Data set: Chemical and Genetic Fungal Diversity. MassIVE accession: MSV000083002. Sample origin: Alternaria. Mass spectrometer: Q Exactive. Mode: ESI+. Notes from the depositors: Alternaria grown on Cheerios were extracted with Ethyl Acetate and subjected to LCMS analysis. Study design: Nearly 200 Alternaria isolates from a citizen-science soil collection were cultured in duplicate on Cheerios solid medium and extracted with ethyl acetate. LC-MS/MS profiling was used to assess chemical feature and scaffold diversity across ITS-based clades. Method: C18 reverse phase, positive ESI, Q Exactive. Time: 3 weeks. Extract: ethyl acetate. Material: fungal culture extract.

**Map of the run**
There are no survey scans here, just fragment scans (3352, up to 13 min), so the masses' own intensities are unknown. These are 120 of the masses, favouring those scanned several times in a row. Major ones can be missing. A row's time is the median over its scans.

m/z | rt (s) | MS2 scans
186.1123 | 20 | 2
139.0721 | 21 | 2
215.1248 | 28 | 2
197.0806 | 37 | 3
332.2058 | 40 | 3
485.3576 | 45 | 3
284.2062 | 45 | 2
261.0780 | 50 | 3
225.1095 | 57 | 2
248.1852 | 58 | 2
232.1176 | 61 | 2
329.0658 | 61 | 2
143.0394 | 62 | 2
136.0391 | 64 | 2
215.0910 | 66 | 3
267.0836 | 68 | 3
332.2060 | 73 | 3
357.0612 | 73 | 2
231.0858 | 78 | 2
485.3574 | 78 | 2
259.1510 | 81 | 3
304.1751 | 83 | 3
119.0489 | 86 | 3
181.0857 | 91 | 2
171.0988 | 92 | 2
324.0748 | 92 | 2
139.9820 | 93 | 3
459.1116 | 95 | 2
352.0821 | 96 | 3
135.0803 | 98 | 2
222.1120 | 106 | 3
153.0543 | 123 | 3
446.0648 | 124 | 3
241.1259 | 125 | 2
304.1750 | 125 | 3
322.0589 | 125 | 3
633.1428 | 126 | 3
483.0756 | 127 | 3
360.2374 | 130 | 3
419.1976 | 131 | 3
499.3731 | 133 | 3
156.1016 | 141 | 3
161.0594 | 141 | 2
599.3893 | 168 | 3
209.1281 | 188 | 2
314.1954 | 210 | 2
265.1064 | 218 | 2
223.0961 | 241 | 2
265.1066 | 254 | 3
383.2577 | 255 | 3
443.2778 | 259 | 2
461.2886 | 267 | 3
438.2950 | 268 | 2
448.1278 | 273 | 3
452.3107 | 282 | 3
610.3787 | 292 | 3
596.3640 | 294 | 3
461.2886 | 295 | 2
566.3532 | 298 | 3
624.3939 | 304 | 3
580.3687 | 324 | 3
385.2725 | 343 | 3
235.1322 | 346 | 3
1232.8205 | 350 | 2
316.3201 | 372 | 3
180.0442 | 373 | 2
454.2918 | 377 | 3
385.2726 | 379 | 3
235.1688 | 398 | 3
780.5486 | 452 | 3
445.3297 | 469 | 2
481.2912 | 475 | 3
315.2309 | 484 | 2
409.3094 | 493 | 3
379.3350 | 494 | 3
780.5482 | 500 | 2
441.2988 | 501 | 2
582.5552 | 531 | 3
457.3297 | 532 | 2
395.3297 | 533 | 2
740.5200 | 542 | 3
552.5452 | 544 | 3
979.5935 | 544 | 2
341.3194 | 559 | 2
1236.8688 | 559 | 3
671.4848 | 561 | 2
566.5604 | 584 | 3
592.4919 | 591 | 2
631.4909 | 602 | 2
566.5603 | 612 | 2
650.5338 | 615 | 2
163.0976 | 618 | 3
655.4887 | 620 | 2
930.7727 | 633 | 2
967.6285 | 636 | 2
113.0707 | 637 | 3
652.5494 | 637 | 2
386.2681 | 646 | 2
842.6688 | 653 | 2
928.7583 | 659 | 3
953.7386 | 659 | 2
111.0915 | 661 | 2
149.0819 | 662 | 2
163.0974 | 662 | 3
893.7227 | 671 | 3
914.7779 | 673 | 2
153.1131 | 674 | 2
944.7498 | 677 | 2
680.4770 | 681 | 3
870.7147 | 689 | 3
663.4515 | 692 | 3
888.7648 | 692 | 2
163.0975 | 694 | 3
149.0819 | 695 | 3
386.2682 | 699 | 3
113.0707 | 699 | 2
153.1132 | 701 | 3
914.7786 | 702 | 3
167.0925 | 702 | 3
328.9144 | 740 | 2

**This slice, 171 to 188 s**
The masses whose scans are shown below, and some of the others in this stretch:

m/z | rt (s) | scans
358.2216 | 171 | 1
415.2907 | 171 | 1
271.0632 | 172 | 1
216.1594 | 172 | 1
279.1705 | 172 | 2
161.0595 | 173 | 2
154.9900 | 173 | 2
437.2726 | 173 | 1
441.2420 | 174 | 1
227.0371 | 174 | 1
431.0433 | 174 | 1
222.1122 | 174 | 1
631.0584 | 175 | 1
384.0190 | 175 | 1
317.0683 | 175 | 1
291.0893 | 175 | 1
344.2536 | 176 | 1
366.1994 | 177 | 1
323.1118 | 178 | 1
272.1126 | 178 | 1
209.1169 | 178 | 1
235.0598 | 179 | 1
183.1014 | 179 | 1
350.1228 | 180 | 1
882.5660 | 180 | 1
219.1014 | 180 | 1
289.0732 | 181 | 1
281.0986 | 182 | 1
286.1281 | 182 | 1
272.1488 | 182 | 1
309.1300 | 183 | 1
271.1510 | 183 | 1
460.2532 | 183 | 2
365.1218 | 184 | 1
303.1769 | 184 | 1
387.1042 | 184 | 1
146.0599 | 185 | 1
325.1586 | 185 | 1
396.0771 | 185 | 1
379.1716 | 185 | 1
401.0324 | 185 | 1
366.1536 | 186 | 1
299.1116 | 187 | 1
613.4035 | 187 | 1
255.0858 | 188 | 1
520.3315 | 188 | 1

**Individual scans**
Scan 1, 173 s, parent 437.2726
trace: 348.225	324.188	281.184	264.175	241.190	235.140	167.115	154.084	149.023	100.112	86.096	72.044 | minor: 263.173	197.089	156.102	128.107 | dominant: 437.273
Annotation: Best ion formula, uncertain: C20H38N4NaO5+.
Peak assignments:
  72.044 C3H6NO+
  86.096 C5H12N+
  100.112 C6H14N+
  128.107 C7H14NO+
  149.023 C8H5O3+
  154.084 C6H13NNaO2+
  156.102 C8H14NO2+
  167.115 C7H16N2NaO+
  197.089 C7H14N2NaO3+
  241.190 C13H25N2O2+
  263.173 C13H24N2NaO2+
  281.184 C13H26N2NaO3+
  324.188 C14H27N3NaO4+
  348.225 C17H31N3NaO3+
  437.273 precursor

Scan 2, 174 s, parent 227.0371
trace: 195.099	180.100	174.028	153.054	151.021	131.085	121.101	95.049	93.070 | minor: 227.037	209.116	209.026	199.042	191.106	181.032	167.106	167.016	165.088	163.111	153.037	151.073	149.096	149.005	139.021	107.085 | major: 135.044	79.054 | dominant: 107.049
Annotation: Best ion formula, uncertain: C10H11O4S+.
Peak assignments:
  79.054 C6H7+
  93.070 C7H9+
  95.049 C6H7O+
  107.049 C7H7O+
  107.085 C8H11+
  131.085 C10H11+
  135.044 C8H7O2+
  139.021 C7H7OS+
  149.005 C8H5OS+
  151.021 C8H7OS+
  153.037 C8H9OS+
  153.054 C8H9O3+
  167.016 C8H7O2S+
  181.032 C9H9O2S+
  199.042 C9H11O3S+
  209.026 C10H9O3S+
  227.037 precursor
Chance of each structure for C10H10O4S [M+H]+:
  2-(1-hydroxy-2-oxo-2-phenylethyl)sulfanylacetic acid, O=C(O)CSC(O)C(=O)c1ccccc1 (11%)
  other (89%)

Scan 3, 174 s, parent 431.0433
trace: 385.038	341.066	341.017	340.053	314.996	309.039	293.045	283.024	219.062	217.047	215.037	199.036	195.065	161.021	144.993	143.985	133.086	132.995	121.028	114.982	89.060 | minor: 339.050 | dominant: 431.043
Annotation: C15H20NaO9S2+; most likely C15H20O9S2 as [M+Na]+. No structure assigned.
Peak assignments:
  89.060 C4H9O2+
  114.982 C2H4NaO2S+
  121.028 C7H5O2+
  132.995 C4H5O3S+
  133.086 C6H13O3+
  144.993 C3H6NaO3S+
  161.021 C7H6NaO3+
  195.065 C10H11O4+
  199.036 C10H8NaO3+
  215.037 C9H11O4S+
  217.047 C10H10NaO4+
  219.062 C10H12NaO4+
  283.024 C10H12NaO6S+
  293.045 C12H14NaO5S+
  309.039 C12H14NaO6S+
  314.996 C10H12NaO6S2+
  339.050 C13H16NaO7S+
  341.066 C13H18NaO7S+
  385.038 C14H18NaO7S2+
  431.043 precursor

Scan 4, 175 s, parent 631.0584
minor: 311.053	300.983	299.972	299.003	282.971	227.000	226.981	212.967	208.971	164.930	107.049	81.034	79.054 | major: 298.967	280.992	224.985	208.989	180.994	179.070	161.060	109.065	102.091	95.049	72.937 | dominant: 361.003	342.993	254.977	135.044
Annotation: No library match. No formula scored well. By mass alone: 109.065 C7H9O+, 107.049 C7H7O+, 102.091 C5H12NO+, 95.049 C6H7O+, 81.034 C5H5O+, 79.054 C6H7+.

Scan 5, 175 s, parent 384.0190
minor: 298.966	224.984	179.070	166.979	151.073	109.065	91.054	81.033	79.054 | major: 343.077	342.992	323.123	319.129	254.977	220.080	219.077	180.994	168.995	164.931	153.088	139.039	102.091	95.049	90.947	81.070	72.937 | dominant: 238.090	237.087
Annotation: Best ion formula, uncertain: C13H17NNaO5P2S+.
Peak assignments:
  79.054 C6H7+
  81.033 C5H5O+
  81.070 C6H9+
  91.054 C7H7+
  95.049 C6H7O+
  102.091 C5H12NO+
  109.065 C7H9O+
  151.073 C7H12NaO2+
  153.088 C7H14NaO2+
  224.984 C7H8NaO3P2+
  238.090 C12H16NO2S+
  298.966 C9H10NaO4P2S+
  342.992 C11H14NaO5P2S+

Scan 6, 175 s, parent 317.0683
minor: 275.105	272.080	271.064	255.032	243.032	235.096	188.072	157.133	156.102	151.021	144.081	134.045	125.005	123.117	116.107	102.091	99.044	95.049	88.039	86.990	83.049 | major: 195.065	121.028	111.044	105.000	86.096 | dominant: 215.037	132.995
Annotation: Probably not a sample metabolite as such: calcium adduct ion, CaC15H17O5+.

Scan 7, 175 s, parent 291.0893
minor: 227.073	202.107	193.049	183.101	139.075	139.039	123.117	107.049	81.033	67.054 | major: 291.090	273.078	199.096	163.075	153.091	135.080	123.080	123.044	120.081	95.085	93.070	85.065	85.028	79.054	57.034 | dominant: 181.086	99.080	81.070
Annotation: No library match. No formula scored well. Losses from the precursor: CH2O2 + H2O to 227.073. By mass alone: 139.039 C7H7O3+, 135.080 C9H11O+, 123.117 C9H15+, 123.080 C8H11O+, 123.044 C7H7O2+, 120.081 C8H10N+, 107.049 C7H7O+, 99.080 C6H11O+, 95.085 C7H11+, 93.070 C7H9+, 85.065 C5H9O+, 85.028 C4H5O2+, 81.070 C6H9+, 81.033 C5H5O+, 79.054 C6H7+, 67.054 C5H7+, 57.034 C3H5O+. Possible markers: 120.081 (phenylalanine immonium).

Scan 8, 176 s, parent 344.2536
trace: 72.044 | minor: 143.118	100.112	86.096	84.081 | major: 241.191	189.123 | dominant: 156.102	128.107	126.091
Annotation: Best ion formula, uncertain: C17H34N3O4+.
Peak assignments:
  72.044 C3H6NO+
  84.081 C5H10N+
  86.096 C5H12N+
  100.112 C6H14N+
  126.091 C7H12NO+
  128.107 C7H14NO+
  143.118 C7H15N2O+
  156.102 C8H14NO2+
  189.123 C8H17N2O3+
  241.191 C13H25N2O2+

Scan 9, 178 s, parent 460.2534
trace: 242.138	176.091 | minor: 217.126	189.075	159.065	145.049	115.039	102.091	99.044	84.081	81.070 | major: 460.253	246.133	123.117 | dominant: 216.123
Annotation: Best ion formula, uncertain: C22H38NO9+.
Peak assignments:
  81.070 C6H9+
  84.081 C5H10N+
  99.044 C5H7O2+
  102.091 C5H12NO+
  115.039 C5H7O3+
  123.117 C9H15+
  145.049 C6H9O4+
  159.065 C7H11O4+
  176.091 C7H14NO4+
  189.075 C8H13O5+
  216.123 C10H18NO4+
  242.138 C12H20NO4+
  246.133 C11H20NO5+
  460.253 precursor

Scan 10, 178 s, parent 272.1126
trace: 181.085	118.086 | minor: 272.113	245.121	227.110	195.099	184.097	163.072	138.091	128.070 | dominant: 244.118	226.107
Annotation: Best ion formula, uncertain: C12H18NO6+. This scan alone may not settle the call.
Peak assignments:
  118.086 C5H12NO2+
  128.070 C6H10NO2+
  138.091 C8H12NO+
  181.085 C10H13O3+
  184.097 C9H14NO3+
  226.107 C11H16NO4+
  244.118 C11H18NO5+
  272.113 precursor

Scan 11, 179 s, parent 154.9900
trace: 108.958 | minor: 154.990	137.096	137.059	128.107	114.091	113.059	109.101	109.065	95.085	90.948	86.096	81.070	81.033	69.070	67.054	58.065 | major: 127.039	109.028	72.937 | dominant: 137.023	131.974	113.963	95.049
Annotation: Probably not a sample metabolite as such: iron adduct ion, FeC4H7N2O+.

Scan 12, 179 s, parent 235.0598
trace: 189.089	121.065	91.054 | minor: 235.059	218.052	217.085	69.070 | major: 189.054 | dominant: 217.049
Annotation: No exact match. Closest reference: Tropic acid, O=C(O)C(CO)c1ccccc1 ([M+H-H2O]+ 149.0597), shifted by +86.0004 (+C3H2O3). 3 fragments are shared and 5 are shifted. That gives C12H11O5+. The scaffold is a hypothesis.
Peak assignments:
  91.054 C7H7+
  121.065 C8H9O+
  189.054 C11H9O3+
  217.049 C12H9O4+
  235.059 precursor

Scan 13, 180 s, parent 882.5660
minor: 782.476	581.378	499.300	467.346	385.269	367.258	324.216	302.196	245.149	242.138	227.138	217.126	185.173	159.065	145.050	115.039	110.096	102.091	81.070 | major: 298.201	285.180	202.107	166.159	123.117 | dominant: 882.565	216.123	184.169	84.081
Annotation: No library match. No formula scored well. By mass alone: 166.159 C11H20N+, 159.065 C7H11O4+, 145.050 C6H9O4+, 123.117 C9H15+, 115.039 C5H7O3+, 110.096 C7H12N+, 102.091 C5H12NO+, 84.081 C5H10N+, 81.070 C6H9+. Possible markers: 84.081 (lysine or pipecolate immonium).

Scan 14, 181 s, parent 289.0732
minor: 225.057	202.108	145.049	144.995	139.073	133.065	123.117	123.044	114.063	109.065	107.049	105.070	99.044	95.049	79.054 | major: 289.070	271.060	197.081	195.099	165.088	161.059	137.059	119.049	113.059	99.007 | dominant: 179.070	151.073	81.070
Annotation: Best ion formula, uncertain: C12H17O6S+.
Peak assignments:
  79.054 C6H7+
  81.070 C6H9+
  95.049 C6H7O+
  99.007 C4H3O3+
  99.044 C5H7O2+
  105.070 C8H9+
  107.049 C7H7O+
  109.065 C7H9O+
  113.059 C6H9O2+
  119.049 C8H7O+
  123.044 C7H7O2+
  123.117 C9H15+
  133.065 C9H9O+
  137.059 C8H9O2+
  144.995 C5H5O3S+
  145.049 C6H9O4+
  161.059 C10H9O2+
  179.070 C10H11O3+
  197.081 C10H13O4+
  225.057 C11H13O3S+

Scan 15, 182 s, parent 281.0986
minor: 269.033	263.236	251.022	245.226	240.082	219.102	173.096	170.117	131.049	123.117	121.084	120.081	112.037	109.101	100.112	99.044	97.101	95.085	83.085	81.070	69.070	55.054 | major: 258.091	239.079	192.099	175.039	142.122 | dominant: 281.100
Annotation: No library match. No formula scored well. By mass alone: 123.117 C9H15+, 109.101 C8H13+, 99.044 C5H7O2+, 97.101 C7H13+, 95.085 C7H11+, 83.085 C6H11+, 81.070 C6H9+, 69.070 C5H9+, 55.054 C4H7+.

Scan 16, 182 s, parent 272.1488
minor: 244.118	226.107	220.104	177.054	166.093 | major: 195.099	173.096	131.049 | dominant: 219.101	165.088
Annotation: C13H22NO5+; most likely C13H18O5 as [M+NH4]+. No structure assigned.
Peak assignments:
  131.049 C9H7O+
  173.096 C12H13O+
  177.054 C10H9O3+
  219.101 C13H15O3+
  226.107 C11H16NO4+
  244.118 C11H18NO5+
Chance of each structure for C13H18O5 [M+NH4]+:
  Stachyline E, CC(C)(O)C(O)COc1ccc(CC(=O)O)cc1 (19%)
  other (81%)

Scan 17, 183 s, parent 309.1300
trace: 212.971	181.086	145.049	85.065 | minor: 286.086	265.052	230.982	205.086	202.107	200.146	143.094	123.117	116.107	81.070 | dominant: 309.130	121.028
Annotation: Best ion formula, uncertain: C14H22NaO6+. This ion alone may not settle the call.
Peak assignments:
  81.070 C6H9+
  85.065 C5H9O+
  121.028 C7H5O2+
  123.117 C9H15+
  145.049 C6H9O4+
  181.086 C10H13O3+
  205.086 C12H13O3+
  309.130 precursor

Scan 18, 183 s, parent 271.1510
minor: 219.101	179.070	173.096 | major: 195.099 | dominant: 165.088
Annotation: Composition C10H19N6O3+; not identified further. This ion alone may not settle the call.
Peak assignments:
  165.088 C6H9N6+
  195.099 C7H11N6O+

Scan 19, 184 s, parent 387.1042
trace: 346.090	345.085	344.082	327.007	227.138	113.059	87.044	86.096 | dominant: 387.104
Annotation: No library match. No formula scored well. By mass alone: 113.059 C6H9O2+, 87.044 C4H7O2+, 86.096 C5H12N+.

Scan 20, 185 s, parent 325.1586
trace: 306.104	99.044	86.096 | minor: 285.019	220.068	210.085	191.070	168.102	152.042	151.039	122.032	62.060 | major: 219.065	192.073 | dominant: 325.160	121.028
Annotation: Likely COCN(COC)c1nc(N)nc(N(COC)COC)n1 or a close isomer (C11H22N6O4, [M+Na]+). This ion alone may not settle the call.
Peak assignments:
  62.060 C2H8NO+
  86.096 C5H12N+
  99.044 C5H7O2+
  121.028 C7H5O2+
  210.085 C7H13N3NaO3+
  325.160 precursor

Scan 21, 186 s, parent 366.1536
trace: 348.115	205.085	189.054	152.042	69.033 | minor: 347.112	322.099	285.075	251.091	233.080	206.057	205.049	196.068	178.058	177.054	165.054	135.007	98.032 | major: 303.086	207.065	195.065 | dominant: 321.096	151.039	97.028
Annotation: C18H24NO7+; most likely C18H20O7 as [M+NH4]+. No structure assigned.
Peak assignments:
  69.033 C4H5O+
  97.028 C5H5O2+
  151.039 C8H7O3+
  165.054 C9H9O3+
  177.054 C10H9O3+
  189.054 C11H9O3+
  195.065 C10H11O4+
  205.049 C11H9O4+
  205.085 C12H13O3+
  207.065 C11H11O4+
  233.080 C13H13O4+
  251.091 C13H15O5+
  285.075 C16H13O5+
  303.086 C16H15O6+
  321.096 C16H17O7+

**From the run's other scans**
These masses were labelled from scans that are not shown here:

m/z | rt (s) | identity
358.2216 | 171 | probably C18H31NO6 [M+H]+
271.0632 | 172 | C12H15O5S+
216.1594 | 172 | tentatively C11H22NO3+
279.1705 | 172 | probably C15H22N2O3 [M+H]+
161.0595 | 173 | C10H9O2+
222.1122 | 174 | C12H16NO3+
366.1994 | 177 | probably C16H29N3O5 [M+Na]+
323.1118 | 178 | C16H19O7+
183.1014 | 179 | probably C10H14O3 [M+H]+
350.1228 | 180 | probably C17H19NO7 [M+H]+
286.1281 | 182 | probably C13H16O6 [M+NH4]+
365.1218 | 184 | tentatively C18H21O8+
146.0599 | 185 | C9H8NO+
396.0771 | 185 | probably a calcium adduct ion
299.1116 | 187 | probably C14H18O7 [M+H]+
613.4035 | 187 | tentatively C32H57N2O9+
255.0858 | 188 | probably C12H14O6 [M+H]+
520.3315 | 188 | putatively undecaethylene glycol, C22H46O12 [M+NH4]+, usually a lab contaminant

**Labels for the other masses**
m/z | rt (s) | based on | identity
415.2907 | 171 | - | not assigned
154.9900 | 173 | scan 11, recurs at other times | probably an iron adduct ion (perhaps background, or a peak's tail)
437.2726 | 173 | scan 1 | tentatively C20H38N4NaO5+
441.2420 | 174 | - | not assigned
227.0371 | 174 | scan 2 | tentatively C10H11O4S+
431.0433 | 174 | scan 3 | probably C15H20O9S2 [M+Na]+
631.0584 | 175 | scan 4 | not assigned
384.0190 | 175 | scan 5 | tentatively C13H17NNaO5P2S+
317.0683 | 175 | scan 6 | probably a calcium adduct ion
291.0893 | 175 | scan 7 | not assigned
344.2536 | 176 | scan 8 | tentatively C17H34N3O4+
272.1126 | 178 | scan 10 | tentatively C12H18NO6+
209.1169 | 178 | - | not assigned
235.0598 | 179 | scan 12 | C12H11O5+
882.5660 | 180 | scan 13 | not assigned
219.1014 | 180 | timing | probably [M+H-2H2O]+ of the molecule that gives 272.1488 (C13H18O5)
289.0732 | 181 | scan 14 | tentatively C12H17O6S+
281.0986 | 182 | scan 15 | not assigned
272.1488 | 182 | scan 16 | probably C13H18O5 [M+NH4]+
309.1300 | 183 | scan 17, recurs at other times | tentatively C14H22NaO6+ (perhaps background, or a peak's tail)
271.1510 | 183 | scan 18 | probably C10H19N6O3+
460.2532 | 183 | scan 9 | tentatively C22H38NO9+
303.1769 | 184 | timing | probably [M+H]+ of the molecule that gives 325.1586 (likely COCN(COC)c1nc(N)nc(N(COC)COC)n1 or an isomer), usually a lab contaminant
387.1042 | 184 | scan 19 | not assigned
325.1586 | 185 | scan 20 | likely COCN(COC)c1nc(N)nc(N(COC)COC)n1 or an isomer, C11H22N6O4 [M+Na]+, usually a lab contaminant
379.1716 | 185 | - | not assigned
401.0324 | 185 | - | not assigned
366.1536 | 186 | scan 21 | probably C18H20O7 [M+NH4]+

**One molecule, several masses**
- At 182 s, 2 masses probably come from one molecule, C13H18O5: 272.1488 [M+NH4]+ and 219.1014 [M+H-2H2O]+.
- At 185 s, 2 masses probably come from one molecule, likely COCN(COC)c1nc(N)nc(N(COC)COC)n1 or an isomer (C11H22N6O4), usually a lab contaminant: 325.1586 [M+Na]+ and 303.1769 [M+H]+.